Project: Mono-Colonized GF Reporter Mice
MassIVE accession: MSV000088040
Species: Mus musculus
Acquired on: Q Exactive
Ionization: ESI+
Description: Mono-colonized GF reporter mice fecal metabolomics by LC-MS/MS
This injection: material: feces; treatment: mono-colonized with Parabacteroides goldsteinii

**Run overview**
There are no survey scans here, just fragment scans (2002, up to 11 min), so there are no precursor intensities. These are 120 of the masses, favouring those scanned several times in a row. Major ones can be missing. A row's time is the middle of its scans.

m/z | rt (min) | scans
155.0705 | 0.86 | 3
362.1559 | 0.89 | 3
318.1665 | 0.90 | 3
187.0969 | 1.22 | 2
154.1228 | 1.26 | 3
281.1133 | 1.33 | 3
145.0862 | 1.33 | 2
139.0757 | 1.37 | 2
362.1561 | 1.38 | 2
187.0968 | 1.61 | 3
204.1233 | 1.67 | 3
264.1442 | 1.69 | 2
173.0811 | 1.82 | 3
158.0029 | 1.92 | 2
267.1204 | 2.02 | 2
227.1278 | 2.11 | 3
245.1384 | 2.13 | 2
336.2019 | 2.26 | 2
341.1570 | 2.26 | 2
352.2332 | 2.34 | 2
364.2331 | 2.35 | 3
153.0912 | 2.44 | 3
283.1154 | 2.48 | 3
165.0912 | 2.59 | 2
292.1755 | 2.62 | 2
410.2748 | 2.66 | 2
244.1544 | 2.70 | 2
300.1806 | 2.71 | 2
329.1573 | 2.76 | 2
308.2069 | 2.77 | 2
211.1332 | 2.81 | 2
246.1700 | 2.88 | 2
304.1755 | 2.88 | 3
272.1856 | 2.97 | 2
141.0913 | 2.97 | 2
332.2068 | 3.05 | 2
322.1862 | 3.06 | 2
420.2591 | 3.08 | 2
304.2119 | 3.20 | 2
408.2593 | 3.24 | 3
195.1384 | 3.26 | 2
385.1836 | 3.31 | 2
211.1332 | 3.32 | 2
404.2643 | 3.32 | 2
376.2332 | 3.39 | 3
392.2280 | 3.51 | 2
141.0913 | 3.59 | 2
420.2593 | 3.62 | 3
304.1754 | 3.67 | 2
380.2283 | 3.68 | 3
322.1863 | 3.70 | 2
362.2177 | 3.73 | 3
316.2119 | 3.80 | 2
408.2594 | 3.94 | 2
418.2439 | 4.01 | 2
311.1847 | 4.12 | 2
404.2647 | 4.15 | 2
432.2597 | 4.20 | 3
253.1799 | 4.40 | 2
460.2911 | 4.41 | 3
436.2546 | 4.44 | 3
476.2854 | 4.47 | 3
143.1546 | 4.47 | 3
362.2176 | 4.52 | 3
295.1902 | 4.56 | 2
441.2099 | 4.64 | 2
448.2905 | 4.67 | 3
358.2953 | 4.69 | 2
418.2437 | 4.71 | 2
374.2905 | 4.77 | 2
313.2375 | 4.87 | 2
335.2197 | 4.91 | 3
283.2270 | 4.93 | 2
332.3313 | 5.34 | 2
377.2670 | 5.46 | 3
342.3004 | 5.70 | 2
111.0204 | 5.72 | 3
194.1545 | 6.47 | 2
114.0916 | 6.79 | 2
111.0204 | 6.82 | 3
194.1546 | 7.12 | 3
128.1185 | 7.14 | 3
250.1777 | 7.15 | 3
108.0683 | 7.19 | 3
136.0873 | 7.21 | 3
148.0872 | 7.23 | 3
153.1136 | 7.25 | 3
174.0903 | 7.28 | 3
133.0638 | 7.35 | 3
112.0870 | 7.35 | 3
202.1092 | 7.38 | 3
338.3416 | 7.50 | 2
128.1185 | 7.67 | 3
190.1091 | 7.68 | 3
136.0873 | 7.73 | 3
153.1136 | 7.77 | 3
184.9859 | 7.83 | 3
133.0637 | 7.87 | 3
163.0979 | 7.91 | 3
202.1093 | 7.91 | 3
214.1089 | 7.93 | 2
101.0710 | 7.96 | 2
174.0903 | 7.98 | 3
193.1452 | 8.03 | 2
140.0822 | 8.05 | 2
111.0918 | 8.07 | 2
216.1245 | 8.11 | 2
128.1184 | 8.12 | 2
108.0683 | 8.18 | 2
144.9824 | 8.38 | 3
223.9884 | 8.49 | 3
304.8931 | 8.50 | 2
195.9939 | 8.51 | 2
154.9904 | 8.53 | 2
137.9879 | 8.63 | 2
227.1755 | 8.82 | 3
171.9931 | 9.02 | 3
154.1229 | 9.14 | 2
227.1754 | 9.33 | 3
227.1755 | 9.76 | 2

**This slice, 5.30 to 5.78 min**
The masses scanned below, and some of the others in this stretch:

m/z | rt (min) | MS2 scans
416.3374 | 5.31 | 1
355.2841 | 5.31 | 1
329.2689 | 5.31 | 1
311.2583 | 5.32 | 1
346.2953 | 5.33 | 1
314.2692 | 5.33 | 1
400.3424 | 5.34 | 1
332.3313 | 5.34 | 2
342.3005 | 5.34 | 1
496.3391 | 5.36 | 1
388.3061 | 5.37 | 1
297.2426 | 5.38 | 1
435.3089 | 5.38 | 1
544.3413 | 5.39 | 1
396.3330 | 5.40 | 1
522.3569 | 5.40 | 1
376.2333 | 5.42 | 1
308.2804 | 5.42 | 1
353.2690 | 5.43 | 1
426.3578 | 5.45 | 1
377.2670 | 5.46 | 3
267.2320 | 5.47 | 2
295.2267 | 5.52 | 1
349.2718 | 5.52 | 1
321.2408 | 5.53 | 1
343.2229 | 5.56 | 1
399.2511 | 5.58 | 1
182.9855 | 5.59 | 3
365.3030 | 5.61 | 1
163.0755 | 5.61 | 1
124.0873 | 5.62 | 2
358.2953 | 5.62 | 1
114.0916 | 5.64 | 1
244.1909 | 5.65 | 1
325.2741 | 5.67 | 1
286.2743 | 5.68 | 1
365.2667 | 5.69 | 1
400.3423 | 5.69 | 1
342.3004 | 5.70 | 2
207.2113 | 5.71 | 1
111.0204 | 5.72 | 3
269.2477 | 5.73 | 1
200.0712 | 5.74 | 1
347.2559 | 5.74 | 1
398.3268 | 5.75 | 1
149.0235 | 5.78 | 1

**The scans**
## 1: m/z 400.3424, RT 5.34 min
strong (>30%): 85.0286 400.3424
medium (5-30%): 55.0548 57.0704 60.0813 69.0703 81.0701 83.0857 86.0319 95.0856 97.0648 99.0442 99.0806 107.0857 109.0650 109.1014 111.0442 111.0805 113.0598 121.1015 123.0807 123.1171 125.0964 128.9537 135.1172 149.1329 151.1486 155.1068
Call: CAR 16:0, C23H45NO4, [M+H]+; acylcarnitine by its class-specific fragments. Branching and the place of the chain on the backbone are not determined.
Peak formulas, by exact mass:
- 400.3424 C23H46NO4+ (precursor)
- 155.1068 C9H15O2+
- 151.1486 C11H19+
- 149.1329 C11H17+
- 135.1172 C10H15+
- 125.0964 C8H13O+
- 123.1171 C9H15+
- 113.0598 C6H9O2+
- 111.0805 C7H11O+
- 111.0442 C6H7O2+
- 109.1014 C8H13+
- 109.0650 C7H9O+
- 107.0857 C8H11+
- 99.0806 C6H11O+
- 99.0442 C5H7O2+
- 97.0648 C6H9O+
- 95.0856 C7H11+
- 85.0286 C4H5O2+
- 83.0857 C6H11+
- 81.0701 C6H9+
- 69.0703 C5H9+
- 60.0813 C3H10N+
- 57.0704 C4H9+
- 55.0548 C4H7+

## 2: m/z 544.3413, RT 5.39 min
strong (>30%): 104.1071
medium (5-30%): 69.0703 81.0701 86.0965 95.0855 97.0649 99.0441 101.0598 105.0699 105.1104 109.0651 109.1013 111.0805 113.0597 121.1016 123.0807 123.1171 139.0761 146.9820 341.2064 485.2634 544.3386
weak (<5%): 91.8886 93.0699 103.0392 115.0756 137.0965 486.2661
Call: Low-mass fragments fit 139.0761 C8H11O2+, 123.1171 C9H15+, 113.0597 C6H9O2+, 111.0805 C7H11O+, 109.1013 C8H13+, 109.0651 C7H9O+, 105.0699 C8H9+, 104.1071 C5H14NO+, 101.0598 C5H9O2+, 99.0441 C5H7O2+, 97.0649 C6H9O+, 95.0855 C7H11+, 86.0965 C5H12N+, 81.0701 C6H9+, 69.0703 C5H9+. Commonly read as 104.1071 (choline), though other structures fit.

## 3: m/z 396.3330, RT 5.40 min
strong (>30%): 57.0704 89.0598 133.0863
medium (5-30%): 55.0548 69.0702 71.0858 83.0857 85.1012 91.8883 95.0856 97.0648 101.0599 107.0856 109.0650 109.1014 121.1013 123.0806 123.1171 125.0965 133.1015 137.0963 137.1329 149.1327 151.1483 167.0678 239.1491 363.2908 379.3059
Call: Best ion formula, uncertain: C20H46NO6+.
Peak formulas, by exact mass:
- 379.3059 C20H43O6+
- 239.1491 C10H23O6+
- 151.1483 C11H19+
- 149.1327 C11H17+
- 137.1329 C10H17+
- 133.1015 C10H13+
- 133.0863 C6H13O3+
- 125.0965 C8H13O+
- 123.1171 C9H15+
- 109.1014 C8H13+
- 109.0650 C7H9O+
- 107.0856 C8H11+
- 101.0599 C5H9O2+
- 97.0648 C6H9O+
- 95.0856 C7H11+
- 89.0598 C4H9O2+
- 85.1012 C6H13+
- 83.0857 C6H11+
- 71.0858 C5H11+
- 69.0702 C5H9+
- 57.0704 C4H9+
- 55.0548 C4H7+
Structure candidates for C20H42O6 [M+NH4]+, most likely first:
- 2-[2-[2-[2-(2-decoxyethoxy)ethoxy]ethoxy]ethoxy]ethanol, CCCCCCCCCCOCCOCCOCCOCCOCCO: 0.10
- none of these: 0.90

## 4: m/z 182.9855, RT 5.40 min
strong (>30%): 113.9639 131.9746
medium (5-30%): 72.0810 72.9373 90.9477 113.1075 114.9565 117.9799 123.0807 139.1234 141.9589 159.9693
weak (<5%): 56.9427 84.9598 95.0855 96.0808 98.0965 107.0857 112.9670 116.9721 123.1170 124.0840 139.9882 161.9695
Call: Likely inorganic or metal-containing ion.

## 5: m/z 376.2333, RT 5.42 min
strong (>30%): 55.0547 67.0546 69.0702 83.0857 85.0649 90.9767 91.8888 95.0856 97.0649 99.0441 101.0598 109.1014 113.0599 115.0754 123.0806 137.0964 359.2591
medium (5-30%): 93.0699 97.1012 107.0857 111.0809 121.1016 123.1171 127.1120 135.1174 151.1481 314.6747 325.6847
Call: Best ion formula, uncertain: C18H34NO7+.
Peak formulas, by exact mass:
- 151.1481 C11H19+
- 135.1174 C10H15+
- 127.1120 C8H15O+
- 123.1171 C9H15+
- 115.0754 C6H11O2+
- 113.0599 C6H9O2+
- 111.0809 C7H11O+
- 109.1014 C8H13+
- 107.0857 C8H11+
- 101.0598 C5H9O2+
- 99.0441 C5H7O2+
- 97.1012 C7H13+
- 97.0649 C6H9O+
- 95.0856 C7H11+
- 93.0699 C7H9+
- 85.0649 C5H9O+
- 83.0857 C6H11+
- 69.0702 C5H9+
- 67.0546 C5H7+
- 55.0547 C4H7+

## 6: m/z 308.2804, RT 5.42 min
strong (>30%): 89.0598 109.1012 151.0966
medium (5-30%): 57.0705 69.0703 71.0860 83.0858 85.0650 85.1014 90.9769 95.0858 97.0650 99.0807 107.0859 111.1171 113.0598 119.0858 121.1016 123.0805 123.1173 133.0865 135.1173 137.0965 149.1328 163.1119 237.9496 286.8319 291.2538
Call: Tentatively 2-[2-(2-decoxyethoxy)ethoxy]ethanol, CCCCCCCCCCOCCOCCOCCO or a related isomer (C16H34O4, [M+NH4]+). Class: Organooxygen compounds.
Peak formulas, by exact mass:
- 291.2538 C16H35O4+
- 151.0966 C6H15O4+
- 149.1328 C11H17+
- 135.1173 C10H15+
- 123.1173 C9H15+
- 119.0858 C9H11+
- 113.0598 C6H9O2+
- 111.1171 C8H15+
- 109.1012 C8H13+
- 107.0859 C8H11+
- 99.0807 C6H11O+
- 97.0650 C6H9O+
- 95.0858 C7H11+
- 85.1014 C6H13+
- 85.0650 C5H9O+
- 83.0858 C6H11+
- 71.0860 C5H11+
- 69.0703 C5H9+
- 57.0705 C4H9+
Structure candidates for C16H34O4 [M+NH4]+, most likely first:
- 2-[2-(2-decoxyethoxy)ethoxy]ethanol, CCCCCCCCCCOCCOCCOCCO: 0.37
- 2-[2-[2-(7-methylnonoxy)ethoxy]ethoxy]ethanol, CCC(C)CCCCCCOCCOCCOCCO: 0.04
- none of these: 0.59

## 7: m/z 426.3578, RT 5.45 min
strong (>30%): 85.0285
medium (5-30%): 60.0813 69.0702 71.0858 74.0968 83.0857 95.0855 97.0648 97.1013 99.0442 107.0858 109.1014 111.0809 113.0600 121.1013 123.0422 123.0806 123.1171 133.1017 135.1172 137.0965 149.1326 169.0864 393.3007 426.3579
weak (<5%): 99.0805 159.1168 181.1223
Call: The ion is C25H48NO4+. Class: Fatty Acyls.
Peak formulas, by exact mass:
- 426.3579 C25H48NO4+ (precursor)
- 181.1223 C11H17O2+
- 169.0864 C9H13O3+
- 159.1168 C12H15+
- 149.1326 C11H17+
- 135.1172 C10H15+
- 133.1017 C10H13+
- 123.1171 C9H15+
- 113.0600 C6H9O2+
- 111.0809 C7H11O+
- 109.1014 C8H13+
- 107.0858 C8H11+
- 99.0805 C6H11O+
- 99.0442 C5H7O2+
- 97.1013 C7H13+
- 97.0648 C6H9O+
- 95.0855 C7H11+
- 85.0285 C4H5O2+
- 83.0857 C6H11+
- 74.0968 C4H12N+
- 71.0858 C5H11+
- 69.0702 C5H9+
- 60.0813 C3H10N+

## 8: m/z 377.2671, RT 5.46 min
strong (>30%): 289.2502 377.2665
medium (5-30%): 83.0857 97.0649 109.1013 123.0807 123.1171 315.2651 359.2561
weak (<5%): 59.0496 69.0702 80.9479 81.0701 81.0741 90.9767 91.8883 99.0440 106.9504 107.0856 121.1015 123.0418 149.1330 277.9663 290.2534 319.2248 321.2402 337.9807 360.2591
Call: Likely formula C21H38O4 ([M+Na]+, ion C21H38NaO4+).
Peak formulas, by exact mass:
- 377.2665 C21H38NaO4+ (precursor)
- 359.2561 C21H36NaO3+
- 321.2402 C18H34NaO3+
- 319.2248 C18H32NaO3+
- 289.2502 C18H34NaO+
- 149.1330 C11H17+
- 123.1171 C9H15+
- 123.0418 C5H8NaO2+
- 109.1013 C8H13+
- 107.0856 C8H11+
- 99.0440 C5H7O2+
- 97.0649 C6H9O+
- 83.0857 C6H11+
- 81.0701 C6H9+
- 69.0702 C5H9+
- 59.0496 C3H7O+

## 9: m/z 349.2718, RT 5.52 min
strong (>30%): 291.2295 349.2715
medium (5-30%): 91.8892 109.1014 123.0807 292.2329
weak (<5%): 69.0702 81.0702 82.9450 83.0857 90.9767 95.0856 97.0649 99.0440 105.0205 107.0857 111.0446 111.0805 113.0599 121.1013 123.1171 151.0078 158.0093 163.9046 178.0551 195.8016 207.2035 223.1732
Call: Low-mass fragments fit 123.1171 C9H15+, 109.1014 C8H13+, 97.0649 C6H9O+, 95.0856 C7H11+, 69.0702 C5H9+.

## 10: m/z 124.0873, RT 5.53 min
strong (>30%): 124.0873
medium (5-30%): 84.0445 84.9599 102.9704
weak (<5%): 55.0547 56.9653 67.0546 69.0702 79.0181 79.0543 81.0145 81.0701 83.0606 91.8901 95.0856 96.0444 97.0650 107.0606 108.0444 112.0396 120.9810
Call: Best ion formula, uncertain: C6H10N3+. This spectrum alone may not be enough to confirm it.

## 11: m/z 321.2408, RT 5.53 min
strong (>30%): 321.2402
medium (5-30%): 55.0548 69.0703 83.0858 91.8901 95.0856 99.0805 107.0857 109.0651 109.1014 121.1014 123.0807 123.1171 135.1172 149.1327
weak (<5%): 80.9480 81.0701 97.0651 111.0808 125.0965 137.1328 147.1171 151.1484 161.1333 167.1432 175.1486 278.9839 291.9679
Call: Best ion formula, uncertain: C18H34NaO3+. Possibly formed in the source.
Peak formulas, by exact mass:
- 321.2402 C18H34NaO3+ (precursor)
- 175.1486 C13H19+
- 167.1432 C11H19O+
- 161.1333 C12H17+
- 151.1484 C11H19+
- 149.1327 C11H17+
- 147.1171 C11H15+
- 137.1328 C10H17+
- 135.1172 C10H15+
- 125.0965 C8H13O+
- 123.1171 C9H15+
- 111.0808 C7H11O+
- 109.1014 C8H13+
- 109.0651 C7H9O+
- 107.0857 C8H11+
- 99.0805 C6H11O+
- 97.0651 C6H9O+
- 95.0856 C7H11+
- 83.0858 C6H11+
- 81.0701 C6H9+
- 69.0703 C5H9+
- 55.0548 C4H7+

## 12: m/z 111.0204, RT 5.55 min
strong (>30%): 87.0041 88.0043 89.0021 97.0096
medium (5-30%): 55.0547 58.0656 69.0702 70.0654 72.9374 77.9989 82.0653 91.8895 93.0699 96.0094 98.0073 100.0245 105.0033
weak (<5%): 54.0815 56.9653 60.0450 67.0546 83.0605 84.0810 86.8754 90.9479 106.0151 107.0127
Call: Unassigned.

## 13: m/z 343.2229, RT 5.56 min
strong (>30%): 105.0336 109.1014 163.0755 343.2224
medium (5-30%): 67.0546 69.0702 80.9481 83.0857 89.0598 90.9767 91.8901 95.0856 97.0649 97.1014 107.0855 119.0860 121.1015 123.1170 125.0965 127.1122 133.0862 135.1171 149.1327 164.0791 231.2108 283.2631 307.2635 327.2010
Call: Low-mass fragments fit 149.1327 C11H17+, 135.1171 C10H15+, 133.0862 C6H13O3+, 127.1122 C8H15O+, 125.0965 C8H13O+, 123.1170 C9H15+, 119.0860 C9H11+, 109.1014 C8H13+, 107.0855 C8H11+, 97.1014 C7H13+, 97.0649 C6H9O+, 95.0856 C7H11+, 89.0598 C4H9O2+, 83.0857 C6H11+, 69.0702 C5H9+, 67.0546 C5H7+. Commonly read as 89.0598 (polyethylene glycol unit), though other structures fit. Ranked ion formulas (unconfirmed): C17H31N2O5+, score 0.29.

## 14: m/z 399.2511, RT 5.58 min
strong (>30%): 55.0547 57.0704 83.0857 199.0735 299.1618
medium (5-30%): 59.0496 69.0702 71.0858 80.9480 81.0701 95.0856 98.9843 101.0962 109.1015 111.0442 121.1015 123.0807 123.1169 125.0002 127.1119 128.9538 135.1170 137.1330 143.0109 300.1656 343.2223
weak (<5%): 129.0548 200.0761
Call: [M+H]+ of C18H39O7P; best candidate, uncertain: Tri(butoxyethyl)phosphate, CCCCOCCOP(=O)(OCCOCCCC)OCCOCCCC.
Peak formulas, by exact mass:
- 299.1618 C12H28O6P+
- 199.0735 C6H16O5P+
- 143.0109 C2H8O5P+
- 137.1330 C10H17+
- 135.1170 C10H15+
- 129.0548 C6H9O3+
- 127.1119 C8H15O+
- 125.0002 C2H6O4P+
- 123.1169 C9H15+
- 111.0442 C6H7O2+
- 109.1015 C8H13+
- 101.0962 C6H13O+
- 98.9843 H4O4P+
- 95.0856 C7H11+
- 83.0857 C6H11+
- 81.0701 C6H9+
- 71.0858 C5H11+
- 69.0702 C5H9+
- 59.0496 C3H7O+
- 57.0704 C4H9+
- 55.0547 C4H7+
Structure candidates for C18H39O7P [M+H]+, most likely first:
- Tri(butoxyethyl)phosphate, CCCCOCCOP(=O)(OCCOCCCC)OCCOCCCC: 0.67
- tris[2-(2-methylpropoxy)ethyl] phosphate, CC(C)COCCOP(=O)(OCCOCC(C)C)OCCOCC(C)C: 0.03
- tris(2-butan-2-yloxyethyl) phosphate, CCC(C)OCCOP(=O)(OCCOC(C)CC)OCCOC(C)CC: 0.03
- none of these: 0.27

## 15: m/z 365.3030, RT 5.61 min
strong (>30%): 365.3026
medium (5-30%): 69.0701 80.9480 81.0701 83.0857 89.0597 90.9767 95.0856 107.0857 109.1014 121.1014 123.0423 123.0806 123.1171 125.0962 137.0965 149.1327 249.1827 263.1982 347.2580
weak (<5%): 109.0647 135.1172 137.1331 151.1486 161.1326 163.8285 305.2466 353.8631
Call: Best ion formula, uncertain: C21H42NaO3+.
Peak formulas, by exact mass:
- 365.3026 C21H42NaO3+ (precursor)
- 305.2466 C18H34NaO2+
- 263.1982 C15H28NaO2+
- 249.1827 C14H26NaO2+
- 161.1326 C12H17+
- 151.1486 C11H19+
- 149.1327 C11H17+
- 137.1331 C10H17+
- 135.1172 C10H15+
- 125.0962 C8H13O+
- 123.1171 C9H15+
- 123.0423 C5H8NaO2+
- 109.1014 C8H13+
- 109.0647 C7H9O+
- 107.0857 C8H11+
- 95.0856 C7H11+
- 83.0857 C6H11+
- 81.0701 C6H9+
- 69.0701 C5H9+

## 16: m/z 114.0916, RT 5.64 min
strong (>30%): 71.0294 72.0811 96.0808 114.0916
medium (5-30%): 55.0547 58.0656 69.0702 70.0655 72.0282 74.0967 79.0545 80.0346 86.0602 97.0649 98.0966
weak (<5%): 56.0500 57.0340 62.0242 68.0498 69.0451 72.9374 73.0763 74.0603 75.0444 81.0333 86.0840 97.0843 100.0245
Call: Likely formula C6H11NO ([M+H]+, ion C6H12NO+).
Peak formulas, by exact mass:
- 114.0916 C6H12NO+ (precursor)
- 97.0649 C6H9O+
- 96.0808 C6H10N+
- 86.0602 C4H8NO+
- 79.0545 C6H7+
- 72.0811 C4H10N+
- 70.0655 C4H8N+
- 69.0702 C5H9+
- 58.0656 C3H8N+
- 57.0340 C3H5O+
- 55.0547 C4H7+
Structure candidates for C6H11NO [M+H]+, most likely first:
- 3-iminohexan-2-one, CCCC(=N)C(C)=O: 0.08
- 2-Acetylpyrrolidine, CC(=O)C1CCCN1: 0.05
- 5-iminohexan-2-one, CC(=N)CCC(C)=O: 0.03
- none of these: 0.84

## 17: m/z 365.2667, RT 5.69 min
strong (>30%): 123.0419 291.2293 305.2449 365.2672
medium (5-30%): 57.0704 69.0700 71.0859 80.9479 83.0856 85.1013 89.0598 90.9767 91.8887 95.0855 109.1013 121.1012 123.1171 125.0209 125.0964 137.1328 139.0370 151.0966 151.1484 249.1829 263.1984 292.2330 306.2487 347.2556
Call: Likely formula C20H38O4 ([M+Na]+, ion C20H38NaO4+).
Peak formulas, by exact mass:
- 365.2672 C20H38NaO4+ (precursor)
- 347.2556 C20H36NaO3+
- 305.2449 C18H34NaO2+
- 291.2293 C17H32NaO2+
- 263.1984 C15H28NaO2+
- 249.1829 C14H26NaO2+
- 151.1484 C11H19+
- 151.0966 C6H15O4+
- 139.0370 C5H8NaO3+
- 137.1328 C10H17+
- 125.0964 C8H13O+
- 125.0209 C4H6NaO3+
- 123.1171 C9H15+
- 123.0419 C5H8NaO2+
- 109.1013 C8H13+
- 95.0855 C7H11+
- 85.1013 C6H13+
- 83.0856 C6H11+
- 71.0859 C5H11+
- 69.0700 C5H9+
- 57.0704 C4H9+

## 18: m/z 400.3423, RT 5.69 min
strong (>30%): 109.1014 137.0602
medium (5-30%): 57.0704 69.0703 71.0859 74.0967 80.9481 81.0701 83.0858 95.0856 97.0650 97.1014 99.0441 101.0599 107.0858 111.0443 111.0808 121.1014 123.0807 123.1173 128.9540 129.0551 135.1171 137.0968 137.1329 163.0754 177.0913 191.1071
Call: Best ion formula, uncertain: C23H46NO4+. A better scan would help confirm this.
Peak formulas, by exact mass:
- 191.1071 C12H15O2+
- 177.0913 C11H13O2+
- 163.0754 C10H11O2+
- 137.1329 C10H17+
- 137.0602 C8H9O2+
- 135.1171 C10H15+
- 129.0551 C6H9O3+
- 123.1173 C9H15+
- 111.0808 C7H11O+
- 111.0443 C6H7O2+
- 109.1014 C8H13+
- 107.0858 C8H11+
- 101.0599 C5H9O2+
- 99.0441 C5H7O2+
- 97.1014 C7H13+
- 97.0650 C6H9O+
- 95.0856 C7H11+
- 83.0858 C6H11+
- 81.0701 C6H9+
- 71.0859 C5H11+
- 69.0703 C5H9+
- 57.0704 C4H9+

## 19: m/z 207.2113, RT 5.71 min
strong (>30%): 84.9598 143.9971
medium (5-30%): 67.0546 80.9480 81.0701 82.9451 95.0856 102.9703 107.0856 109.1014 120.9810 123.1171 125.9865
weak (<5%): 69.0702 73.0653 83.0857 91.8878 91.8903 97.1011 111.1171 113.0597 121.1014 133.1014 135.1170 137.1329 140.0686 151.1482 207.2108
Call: Best ion formula, uncertain: C15H27+. This spectrum alone may not be enough to confirm it. Some main peaks are unassigned, so the spectrum may be mixed.

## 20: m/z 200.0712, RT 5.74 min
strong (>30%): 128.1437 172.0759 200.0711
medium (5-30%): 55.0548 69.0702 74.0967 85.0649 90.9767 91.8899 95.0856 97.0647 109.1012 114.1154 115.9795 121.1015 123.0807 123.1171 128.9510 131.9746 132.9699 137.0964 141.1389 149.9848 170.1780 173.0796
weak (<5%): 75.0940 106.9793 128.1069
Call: Mass differences fit CO to 172.0759.

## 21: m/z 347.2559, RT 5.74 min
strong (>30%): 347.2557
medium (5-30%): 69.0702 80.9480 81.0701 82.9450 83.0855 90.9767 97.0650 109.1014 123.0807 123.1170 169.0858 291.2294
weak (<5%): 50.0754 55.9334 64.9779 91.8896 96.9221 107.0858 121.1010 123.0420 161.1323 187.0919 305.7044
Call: The ion is C20H36NaO3+. This ion alone may not settle the call.

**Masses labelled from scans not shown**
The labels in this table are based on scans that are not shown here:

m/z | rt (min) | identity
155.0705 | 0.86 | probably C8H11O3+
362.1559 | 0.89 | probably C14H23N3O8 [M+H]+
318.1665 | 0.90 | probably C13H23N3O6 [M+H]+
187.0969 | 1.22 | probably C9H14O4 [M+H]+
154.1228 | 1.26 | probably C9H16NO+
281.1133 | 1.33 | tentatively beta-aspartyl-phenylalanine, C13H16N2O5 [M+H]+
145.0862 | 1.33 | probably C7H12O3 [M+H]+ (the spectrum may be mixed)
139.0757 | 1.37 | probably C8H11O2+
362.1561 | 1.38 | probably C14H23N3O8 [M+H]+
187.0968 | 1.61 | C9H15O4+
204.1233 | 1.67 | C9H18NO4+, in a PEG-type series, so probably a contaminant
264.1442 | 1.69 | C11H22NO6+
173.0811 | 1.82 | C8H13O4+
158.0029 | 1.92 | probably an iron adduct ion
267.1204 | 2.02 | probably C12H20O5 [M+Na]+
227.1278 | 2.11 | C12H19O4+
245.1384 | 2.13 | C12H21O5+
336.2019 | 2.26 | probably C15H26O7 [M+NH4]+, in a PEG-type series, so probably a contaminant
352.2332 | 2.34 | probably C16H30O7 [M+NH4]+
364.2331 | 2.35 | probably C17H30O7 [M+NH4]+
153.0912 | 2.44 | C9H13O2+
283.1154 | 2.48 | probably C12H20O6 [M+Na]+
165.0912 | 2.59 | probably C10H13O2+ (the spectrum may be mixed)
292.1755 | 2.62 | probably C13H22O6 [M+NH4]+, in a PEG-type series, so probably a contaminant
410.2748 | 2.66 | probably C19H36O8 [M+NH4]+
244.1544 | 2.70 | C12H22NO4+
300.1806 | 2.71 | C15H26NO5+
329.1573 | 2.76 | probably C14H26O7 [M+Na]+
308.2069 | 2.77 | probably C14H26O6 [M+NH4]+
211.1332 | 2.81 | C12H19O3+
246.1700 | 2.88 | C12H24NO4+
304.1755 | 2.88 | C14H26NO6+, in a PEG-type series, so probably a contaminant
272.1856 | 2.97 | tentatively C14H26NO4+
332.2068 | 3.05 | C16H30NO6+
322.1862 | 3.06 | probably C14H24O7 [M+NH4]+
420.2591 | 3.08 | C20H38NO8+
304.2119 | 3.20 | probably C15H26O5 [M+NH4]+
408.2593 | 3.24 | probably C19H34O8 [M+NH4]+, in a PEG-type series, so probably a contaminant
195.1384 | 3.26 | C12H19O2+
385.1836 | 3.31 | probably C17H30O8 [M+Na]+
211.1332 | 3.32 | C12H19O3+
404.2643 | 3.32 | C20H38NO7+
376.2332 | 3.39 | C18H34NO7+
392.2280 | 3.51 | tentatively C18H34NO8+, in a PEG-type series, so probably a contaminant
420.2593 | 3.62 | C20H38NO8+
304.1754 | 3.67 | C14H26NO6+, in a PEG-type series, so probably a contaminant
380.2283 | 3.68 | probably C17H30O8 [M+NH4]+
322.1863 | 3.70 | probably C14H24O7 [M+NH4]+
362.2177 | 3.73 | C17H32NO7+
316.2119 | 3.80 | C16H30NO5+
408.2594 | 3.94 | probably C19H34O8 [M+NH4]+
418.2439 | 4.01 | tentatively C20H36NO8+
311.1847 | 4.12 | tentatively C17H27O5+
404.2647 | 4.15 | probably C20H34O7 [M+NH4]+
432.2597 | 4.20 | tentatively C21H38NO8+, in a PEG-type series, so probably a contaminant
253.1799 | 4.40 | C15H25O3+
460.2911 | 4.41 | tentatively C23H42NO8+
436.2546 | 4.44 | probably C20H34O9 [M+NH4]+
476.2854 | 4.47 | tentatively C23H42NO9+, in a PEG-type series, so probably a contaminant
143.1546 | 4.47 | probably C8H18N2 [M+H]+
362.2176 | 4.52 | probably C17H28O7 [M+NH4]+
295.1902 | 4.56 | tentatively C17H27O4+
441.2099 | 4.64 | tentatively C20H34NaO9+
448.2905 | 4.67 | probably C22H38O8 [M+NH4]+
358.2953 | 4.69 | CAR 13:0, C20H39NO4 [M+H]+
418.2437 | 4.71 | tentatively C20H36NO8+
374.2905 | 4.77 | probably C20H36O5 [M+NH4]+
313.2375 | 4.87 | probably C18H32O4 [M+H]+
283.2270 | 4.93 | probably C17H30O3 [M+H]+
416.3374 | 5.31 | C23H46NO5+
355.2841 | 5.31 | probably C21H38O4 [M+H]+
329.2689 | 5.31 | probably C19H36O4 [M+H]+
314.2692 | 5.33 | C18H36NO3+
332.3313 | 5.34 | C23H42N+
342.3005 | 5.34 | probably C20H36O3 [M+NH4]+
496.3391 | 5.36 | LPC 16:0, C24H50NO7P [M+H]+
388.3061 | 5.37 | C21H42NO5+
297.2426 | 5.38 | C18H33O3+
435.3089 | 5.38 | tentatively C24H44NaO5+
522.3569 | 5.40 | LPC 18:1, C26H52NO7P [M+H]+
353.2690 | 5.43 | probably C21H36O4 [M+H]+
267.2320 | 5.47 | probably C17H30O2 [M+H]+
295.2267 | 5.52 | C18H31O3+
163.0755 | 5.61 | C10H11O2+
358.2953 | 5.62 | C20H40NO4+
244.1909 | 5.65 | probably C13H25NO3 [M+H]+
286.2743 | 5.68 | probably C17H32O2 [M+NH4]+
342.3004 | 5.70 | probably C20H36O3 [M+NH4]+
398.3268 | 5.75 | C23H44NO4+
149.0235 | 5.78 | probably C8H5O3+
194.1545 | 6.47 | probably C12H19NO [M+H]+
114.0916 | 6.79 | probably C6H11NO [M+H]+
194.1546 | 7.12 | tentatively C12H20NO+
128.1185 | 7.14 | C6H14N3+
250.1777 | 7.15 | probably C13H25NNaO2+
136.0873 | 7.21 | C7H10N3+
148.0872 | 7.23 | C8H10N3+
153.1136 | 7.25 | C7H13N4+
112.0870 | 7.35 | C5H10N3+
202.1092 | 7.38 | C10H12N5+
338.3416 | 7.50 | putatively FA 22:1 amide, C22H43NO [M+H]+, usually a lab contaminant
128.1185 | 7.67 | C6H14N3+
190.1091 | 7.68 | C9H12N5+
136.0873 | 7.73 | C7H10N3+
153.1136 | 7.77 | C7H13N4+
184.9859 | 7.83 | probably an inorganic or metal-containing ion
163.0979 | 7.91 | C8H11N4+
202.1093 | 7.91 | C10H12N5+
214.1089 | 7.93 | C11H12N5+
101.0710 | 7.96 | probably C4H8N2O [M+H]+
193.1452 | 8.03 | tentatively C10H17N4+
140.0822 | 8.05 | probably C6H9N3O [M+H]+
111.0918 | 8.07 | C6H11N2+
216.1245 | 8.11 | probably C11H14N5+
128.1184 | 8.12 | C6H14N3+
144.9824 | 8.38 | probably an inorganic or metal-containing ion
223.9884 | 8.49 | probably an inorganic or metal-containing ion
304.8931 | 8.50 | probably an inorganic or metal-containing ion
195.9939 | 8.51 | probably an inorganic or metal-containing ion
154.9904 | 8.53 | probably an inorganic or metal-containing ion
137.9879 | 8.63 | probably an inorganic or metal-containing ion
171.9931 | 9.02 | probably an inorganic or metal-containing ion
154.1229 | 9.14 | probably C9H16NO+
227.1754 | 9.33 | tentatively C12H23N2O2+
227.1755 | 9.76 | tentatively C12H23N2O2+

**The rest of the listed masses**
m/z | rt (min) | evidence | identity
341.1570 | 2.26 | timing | probably [M+Na]+ of the molecule that gives 336.2019 (C15H26O7), in a PEG-type series, so probably a contaminant
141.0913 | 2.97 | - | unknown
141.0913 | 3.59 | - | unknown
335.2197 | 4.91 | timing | probably [M+Na]+ of the molecule that gives 313.2375 (C18H32O4)
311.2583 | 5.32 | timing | probably [M+H-H2O]+ of the molecule that gives 329.2689 (C19H36O4)
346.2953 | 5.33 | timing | probably [M+NH4]+ of the molecule that gives 329.2689 (C19H36O4)
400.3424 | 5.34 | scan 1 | CAR 16:0, C23H45NO4 [M+H]+
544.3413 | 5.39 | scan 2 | unknown
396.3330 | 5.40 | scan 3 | tentatively C20H46NO6+
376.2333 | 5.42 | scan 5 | tentatively C18H34NO7+
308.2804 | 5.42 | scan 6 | tentatively 2-[2-(2-decoxyethoxy)ethoxy]ethanol or an isomer, C16H34O4 [M+NH4]+, usually a lab contaminant
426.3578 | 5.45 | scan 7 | C25H48NO4+
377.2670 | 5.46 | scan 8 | probably C21H38O4 [M+Na]+
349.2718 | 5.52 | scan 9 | unknown
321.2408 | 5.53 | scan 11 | tentatively C18H34NaO3+
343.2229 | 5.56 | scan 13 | unknown
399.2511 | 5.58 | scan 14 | tentatively Tri(butoxyethyl)phosphate, C18H39O7P [M+H]+, usually a lab contaminant
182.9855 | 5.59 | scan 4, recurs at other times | probably an inorganic or metal-containing ion (perhaps background, or a peak's tail)
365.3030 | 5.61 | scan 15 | tentatively C21H42NaO3+
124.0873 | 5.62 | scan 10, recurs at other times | tentatively C6H10N3+ (perhaps background, or a peak's tail)
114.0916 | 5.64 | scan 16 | probably C6H11NO [M+H]+
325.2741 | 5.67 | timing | probably [M+H-H2O]+ of the molecule that gives 365.2667 (C20H38O4)
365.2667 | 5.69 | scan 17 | probably C20H38O4 [M+Na]+
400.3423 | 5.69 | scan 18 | tentatively C23H46NO4+
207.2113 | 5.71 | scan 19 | tentatively C15H27+ (the spectrum may be mixed)
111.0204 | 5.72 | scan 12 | unknown
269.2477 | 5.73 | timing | probably [M+H]+ of the molecule that gives 286.2743 (C17H32O2)
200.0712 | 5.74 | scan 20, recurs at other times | unknown (perhaps background, or a peak's tail)
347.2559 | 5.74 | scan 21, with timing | probably [M+Na]+ of the molecule that gives 342.3004 (C20H36O3)
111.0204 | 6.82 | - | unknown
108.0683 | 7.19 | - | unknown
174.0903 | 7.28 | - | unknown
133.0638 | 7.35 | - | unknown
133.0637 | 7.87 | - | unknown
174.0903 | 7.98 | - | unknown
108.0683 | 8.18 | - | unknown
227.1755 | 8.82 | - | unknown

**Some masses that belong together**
- At 2.26 min, 2 masses probably come from one molecule, C15H26O7, in a PEG-type series, so probably a contaminant: 336.2019 [M+NH4]+ and 341.1570 [M+Na]+.
- At 4.87 min, 2 masses probably come from one molecule, C18H32O4: 313.2375 [M+H]+ and 335.2197 [M+Na]+.
- At 5.31 min, 3 masses probably come from one molecule, C19H36O4: 329.2689 [M+H]+, 346.2953 [M+NH4]+ and 311.2583 [M+H-H2O]+.
- At 5.68 min, 2 masses probably come from one molecule, C17H32O2: 286.2743 [M+NH4]+ and 269.2477 [M+H]+.
- At 5.69 min, 2 masses probably come from one molecule, C20H38O4: 365.2667 [M+Na]+ and 325.2741 [M+H-H2O]+.
- At 5.70 min, 2 masses probably come from one molecule, C20H36O3: 342.3004 [M+NH4]+ and 347.2559 [M+Na]+.